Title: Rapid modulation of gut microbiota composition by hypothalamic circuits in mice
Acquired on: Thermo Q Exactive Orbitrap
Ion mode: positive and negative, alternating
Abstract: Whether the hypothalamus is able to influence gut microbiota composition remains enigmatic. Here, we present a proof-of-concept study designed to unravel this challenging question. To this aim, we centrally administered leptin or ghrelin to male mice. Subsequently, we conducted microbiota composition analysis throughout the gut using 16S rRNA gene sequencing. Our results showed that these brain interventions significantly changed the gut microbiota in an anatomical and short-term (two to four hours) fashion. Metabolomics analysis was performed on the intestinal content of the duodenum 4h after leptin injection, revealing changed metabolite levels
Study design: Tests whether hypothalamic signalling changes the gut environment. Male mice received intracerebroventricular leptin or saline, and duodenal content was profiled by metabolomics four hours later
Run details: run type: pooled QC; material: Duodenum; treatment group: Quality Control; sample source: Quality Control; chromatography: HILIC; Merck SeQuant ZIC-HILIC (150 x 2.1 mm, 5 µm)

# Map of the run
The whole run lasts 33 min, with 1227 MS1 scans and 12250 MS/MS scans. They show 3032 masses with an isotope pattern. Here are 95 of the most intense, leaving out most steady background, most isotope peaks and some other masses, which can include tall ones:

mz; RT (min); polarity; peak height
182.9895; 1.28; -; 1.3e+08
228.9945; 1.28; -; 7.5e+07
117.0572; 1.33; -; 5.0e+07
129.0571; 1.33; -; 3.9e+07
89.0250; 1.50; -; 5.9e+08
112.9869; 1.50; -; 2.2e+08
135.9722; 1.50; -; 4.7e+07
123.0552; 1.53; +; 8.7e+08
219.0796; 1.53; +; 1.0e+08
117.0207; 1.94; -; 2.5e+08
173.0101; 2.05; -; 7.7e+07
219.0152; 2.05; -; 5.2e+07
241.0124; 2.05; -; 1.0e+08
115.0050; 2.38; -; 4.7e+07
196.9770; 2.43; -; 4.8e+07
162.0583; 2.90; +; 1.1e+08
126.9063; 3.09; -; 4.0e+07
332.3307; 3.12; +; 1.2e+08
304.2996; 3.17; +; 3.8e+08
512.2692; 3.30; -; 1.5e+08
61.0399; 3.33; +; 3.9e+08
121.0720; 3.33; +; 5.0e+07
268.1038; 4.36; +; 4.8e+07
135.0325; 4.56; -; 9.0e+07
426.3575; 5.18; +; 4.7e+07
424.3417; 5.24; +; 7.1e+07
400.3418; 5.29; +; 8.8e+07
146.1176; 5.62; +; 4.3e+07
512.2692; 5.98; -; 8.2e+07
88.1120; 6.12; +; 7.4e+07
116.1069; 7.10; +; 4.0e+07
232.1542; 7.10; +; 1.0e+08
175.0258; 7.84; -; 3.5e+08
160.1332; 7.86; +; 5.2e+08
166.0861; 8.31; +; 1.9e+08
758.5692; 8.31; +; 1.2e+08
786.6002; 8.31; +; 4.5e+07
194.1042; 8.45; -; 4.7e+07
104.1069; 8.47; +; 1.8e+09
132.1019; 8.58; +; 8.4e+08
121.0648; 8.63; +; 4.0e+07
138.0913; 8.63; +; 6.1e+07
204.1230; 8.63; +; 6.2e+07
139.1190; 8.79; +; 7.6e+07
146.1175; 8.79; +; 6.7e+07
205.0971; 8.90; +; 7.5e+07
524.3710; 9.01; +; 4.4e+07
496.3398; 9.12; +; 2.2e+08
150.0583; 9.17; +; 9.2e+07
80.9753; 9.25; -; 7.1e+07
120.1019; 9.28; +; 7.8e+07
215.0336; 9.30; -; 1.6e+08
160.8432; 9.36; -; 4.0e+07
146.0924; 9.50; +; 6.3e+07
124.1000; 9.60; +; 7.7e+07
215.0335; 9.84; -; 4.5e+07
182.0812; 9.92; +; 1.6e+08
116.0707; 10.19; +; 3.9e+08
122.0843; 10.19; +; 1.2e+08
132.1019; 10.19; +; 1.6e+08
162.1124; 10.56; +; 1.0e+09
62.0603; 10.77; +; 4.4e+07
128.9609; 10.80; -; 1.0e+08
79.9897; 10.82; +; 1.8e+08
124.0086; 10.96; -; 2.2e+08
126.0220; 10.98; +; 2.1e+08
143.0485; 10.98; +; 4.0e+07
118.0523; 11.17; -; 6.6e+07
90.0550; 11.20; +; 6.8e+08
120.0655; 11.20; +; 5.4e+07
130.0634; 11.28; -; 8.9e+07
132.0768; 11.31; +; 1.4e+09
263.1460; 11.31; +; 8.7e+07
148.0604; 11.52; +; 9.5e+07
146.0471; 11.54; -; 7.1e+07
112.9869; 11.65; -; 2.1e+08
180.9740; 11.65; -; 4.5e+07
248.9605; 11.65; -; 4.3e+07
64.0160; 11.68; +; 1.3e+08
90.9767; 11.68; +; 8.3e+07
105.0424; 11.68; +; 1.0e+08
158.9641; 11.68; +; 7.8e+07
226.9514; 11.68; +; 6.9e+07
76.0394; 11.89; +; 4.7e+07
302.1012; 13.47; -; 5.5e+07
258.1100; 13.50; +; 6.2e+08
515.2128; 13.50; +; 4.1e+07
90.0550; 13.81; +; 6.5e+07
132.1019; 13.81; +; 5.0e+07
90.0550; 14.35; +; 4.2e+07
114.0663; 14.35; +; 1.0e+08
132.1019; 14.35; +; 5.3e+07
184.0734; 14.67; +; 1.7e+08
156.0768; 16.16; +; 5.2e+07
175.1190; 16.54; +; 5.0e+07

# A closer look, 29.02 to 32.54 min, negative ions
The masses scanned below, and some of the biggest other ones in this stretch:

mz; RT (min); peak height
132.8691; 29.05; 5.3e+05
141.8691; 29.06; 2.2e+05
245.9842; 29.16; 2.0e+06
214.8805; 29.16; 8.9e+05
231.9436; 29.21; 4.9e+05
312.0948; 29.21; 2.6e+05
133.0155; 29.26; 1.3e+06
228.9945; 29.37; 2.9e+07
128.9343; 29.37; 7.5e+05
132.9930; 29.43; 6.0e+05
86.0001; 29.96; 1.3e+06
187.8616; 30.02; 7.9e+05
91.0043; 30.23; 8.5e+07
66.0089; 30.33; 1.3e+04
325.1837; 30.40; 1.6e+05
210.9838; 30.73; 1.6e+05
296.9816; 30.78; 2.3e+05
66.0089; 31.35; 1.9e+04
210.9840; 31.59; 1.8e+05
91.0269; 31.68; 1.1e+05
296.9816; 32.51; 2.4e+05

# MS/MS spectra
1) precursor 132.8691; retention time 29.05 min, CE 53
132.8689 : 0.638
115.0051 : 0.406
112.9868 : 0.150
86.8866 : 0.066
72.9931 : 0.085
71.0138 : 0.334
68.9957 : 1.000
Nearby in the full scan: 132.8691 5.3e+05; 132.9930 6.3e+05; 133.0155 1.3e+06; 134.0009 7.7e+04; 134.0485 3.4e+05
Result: Unknown. The spectrum may be mixed.

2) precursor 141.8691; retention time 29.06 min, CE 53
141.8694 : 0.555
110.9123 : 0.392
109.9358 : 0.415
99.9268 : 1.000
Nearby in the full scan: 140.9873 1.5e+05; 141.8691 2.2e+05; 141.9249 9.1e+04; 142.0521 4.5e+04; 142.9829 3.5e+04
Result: Reads as inorganic or metal-containing ion. A better scan would help confirm this. (p = 0.78)

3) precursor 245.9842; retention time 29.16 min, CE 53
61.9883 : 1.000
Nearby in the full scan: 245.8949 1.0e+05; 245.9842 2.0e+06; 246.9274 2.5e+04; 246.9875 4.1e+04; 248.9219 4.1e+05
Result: Tentative formulas, best first: C4H9NO7PS- 0.27.

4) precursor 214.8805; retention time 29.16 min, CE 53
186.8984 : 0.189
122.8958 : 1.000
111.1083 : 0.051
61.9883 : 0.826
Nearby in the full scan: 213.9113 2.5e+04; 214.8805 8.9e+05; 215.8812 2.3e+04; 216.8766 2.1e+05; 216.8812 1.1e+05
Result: Reads as inorganic or metal-containing ion. (p = 0.80)

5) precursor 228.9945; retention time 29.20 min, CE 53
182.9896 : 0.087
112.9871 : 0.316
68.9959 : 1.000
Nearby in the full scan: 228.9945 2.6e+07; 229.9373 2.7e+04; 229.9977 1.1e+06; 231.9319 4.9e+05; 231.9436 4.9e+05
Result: Ion formula probably C4H3F6O4-. (p = 0.84)

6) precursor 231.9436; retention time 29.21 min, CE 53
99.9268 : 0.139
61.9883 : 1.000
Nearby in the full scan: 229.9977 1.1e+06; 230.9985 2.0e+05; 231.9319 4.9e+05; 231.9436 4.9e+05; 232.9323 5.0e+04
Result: Reads as inorganic or metal-containing ion. A better scan would help confirm this. (p = 0.78) The spectrum may be mixed.

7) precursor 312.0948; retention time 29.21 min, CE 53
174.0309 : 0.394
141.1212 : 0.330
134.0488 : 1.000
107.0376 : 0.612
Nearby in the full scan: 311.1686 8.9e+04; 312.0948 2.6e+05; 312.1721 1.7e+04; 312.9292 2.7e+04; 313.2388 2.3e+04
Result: Ion formula probably C11H14N5O6-. (p = 0.52)

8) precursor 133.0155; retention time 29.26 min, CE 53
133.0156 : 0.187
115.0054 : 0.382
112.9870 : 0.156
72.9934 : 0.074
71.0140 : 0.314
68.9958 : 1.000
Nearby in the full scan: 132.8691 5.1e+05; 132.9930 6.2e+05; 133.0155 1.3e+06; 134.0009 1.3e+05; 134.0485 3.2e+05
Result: Ion formula probably C5HN4O-. A better scan would help confirm this.

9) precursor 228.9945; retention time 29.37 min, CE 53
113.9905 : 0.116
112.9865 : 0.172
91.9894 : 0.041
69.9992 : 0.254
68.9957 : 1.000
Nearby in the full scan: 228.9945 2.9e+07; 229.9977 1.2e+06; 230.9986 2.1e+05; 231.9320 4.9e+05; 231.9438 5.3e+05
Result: Ion formula probably C4H3F6O4-. A better scan would help confirm this. (p = 0.80)

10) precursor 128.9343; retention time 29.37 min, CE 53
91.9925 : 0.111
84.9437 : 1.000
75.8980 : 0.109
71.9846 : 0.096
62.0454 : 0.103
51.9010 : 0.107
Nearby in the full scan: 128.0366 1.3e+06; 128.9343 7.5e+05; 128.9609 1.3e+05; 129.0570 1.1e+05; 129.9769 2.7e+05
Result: Reads as inorganic or metal-containing ion. A better scan would help confirm this. (p = 0.78)

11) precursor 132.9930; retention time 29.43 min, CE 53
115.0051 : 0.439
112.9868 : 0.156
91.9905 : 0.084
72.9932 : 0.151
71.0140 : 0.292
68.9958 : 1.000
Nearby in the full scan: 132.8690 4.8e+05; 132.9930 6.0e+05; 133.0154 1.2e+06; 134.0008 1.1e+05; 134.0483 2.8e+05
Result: Small ions: 71.0140 C3H3O2-. The spectrum may be mixed.

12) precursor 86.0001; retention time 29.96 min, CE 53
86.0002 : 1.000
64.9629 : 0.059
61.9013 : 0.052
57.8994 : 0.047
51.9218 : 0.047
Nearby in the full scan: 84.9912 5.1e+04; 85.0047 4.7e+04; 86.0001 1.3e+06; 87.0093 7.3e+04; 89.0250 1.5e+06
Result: Reads as inorganic or metal-containing ion. (p = 0.65)

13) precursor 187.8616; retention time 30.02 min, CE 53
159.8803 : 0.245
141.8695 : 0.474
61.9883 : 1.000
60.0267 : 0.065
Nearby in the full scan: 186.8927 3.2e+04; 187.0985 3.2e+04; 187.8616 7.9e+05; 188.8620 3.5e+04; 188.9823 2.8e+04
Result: Reads as inorganic or metal-containing ion. (p = 0.80)

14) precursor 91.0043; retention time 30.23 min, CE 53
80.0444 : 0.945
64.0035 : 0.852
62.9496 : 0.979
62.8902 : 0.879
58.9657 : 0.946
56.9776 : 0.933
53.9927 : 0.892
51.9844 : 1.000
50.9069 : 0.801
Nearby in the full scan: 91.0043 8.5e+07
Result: Reads as inorganic or metal-containing ion. (p = 0.65)

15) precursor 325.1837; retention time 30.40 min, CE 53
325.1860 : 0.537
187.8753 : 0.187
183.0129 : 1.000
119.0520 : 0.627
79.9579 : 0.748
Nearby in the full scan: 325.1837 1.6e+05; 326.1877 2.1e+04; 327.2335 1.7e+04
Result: Ion C18H29O3S-, likely [M-H]- of C18H30O3S; structure open. (p = 0.97).
Candidates for C18H30O3S [M-H]-, with the chance of each: 0.14 4-dodecan-3-ylbenzenesulfonic acid, CCCCCCCCCC(CC)c1ccc(S(=O)(=O)O)cc1; 0.05 2-dodecan-3-ylbenzenesulfonic acid, CCCCCCCCCC(CC)c1ccccc1S(=O)(=O)O; 0.05 4-dodecan-2-ylbenzenesulfonic acid, CCCCCCCCCCC(C)c1ccc(S(=O)(=O)O)cc1; 0.76 other

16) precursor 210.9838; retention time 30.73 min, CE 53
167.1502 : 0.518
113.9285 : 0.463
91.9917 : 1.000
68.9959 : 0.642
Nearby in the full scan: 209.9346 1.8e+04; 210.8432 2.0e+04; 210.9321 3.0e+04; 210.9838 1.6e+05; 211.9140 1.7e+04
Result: Ion formula probably C4HF6O3-. Another ion of the same compound would help confirm this. (p = 0.57)

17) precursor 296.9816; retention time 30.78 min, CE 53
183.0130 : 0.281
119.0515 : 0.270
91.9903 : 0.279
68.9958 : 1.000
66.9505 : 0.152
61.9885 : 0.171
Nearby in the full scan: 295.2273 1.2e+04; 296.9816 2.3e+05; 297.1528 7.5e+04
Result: Ion formula probably C5H4F6NaO6-. Another ion of the same compound would help confirm this.

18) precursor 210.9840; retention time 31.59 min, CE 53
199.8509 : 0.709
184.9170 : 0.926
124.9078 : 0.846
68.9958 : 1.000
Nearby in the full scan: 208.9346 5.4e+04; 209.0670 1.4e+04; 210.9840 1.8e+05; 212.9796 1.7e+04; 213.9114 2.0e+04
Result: Reads as inorganic or metal-containing ion. (p = 0.65)

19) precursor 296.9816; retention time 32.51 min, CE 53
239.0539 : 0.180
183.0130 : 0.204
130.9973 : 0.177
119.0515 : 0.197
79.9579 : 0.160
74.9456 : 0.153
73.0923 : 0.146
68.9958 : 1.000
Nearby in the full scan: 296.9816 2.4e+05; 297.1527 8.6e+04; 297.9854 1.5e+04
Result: The ion is C5H4F6NaO6-. Another ion of the same compound would help confirm this. (p = 0.95)

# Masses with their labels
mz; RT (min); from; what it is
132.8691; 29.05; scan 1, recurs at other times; not assigned (perhaps background, or a peak's tail)
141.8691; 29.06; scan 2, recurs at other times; probably an inorganic or metal-containing ion (perhaps background, or a peak's tail)
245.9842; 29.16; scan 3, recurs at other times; not assigned (perhaps background, or a peak's tail)
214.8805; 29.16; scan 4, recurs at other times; probably an inorganic or metal-containing ion (perhaps background, or a peak's tail)
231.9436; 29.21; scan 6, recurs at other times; probably an inorganic or metal-containing ion (perhaps background, or a peak's tail)
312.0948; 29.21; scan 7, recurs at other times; tentatively C11H14N5O6- (perhaps background, or a peak's tail)
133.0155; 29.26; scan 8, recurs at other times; tentatively C5HN4O- (perhaps background, or a peak's tail)
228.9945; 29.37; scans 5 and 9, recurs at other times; tentatively C4H3F6O4- (perhaps background, or a peak's tail)
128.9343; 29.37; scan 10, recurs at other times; probably an inorganic or metal-containing ion (perhaps background, or a peak's tail)
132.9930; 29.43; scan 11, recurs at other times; not assigned (perhaps background, or a peak's tail)
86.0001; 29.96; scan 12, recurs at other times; probably an inorganic or metal-containing ion (perhaps background, or a peak's tail)
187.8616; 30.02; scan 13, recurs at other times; probably an inorganic or metal-containing ion (perhaps background, or a peak's tail)
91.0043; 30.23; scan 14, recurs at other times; probably an inorganic or metal-containing ion (perhaps background, or a peak's tail)
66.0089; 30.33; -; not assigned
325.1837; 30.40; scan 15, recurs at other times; probably C18H30O3S [M-H]- (perhaps background, or a peak's tail)
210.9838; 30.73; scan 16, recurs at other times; tentatively C4HF6O3- (perhaps background, or a peak's tail)
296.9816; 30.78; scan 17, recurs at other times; tentatively C5H4F6NaO6- (perhaps background, or a peak's tail)
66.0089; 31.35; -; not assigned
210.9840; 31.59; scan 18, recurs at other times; probably an inorganic or metal-containing ion (perhaps background, or a peak's tail)
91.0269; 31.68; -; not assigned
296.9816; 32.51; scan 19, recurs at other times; probably C5H4F6NaO6- (perhaps background, or a peak's tail)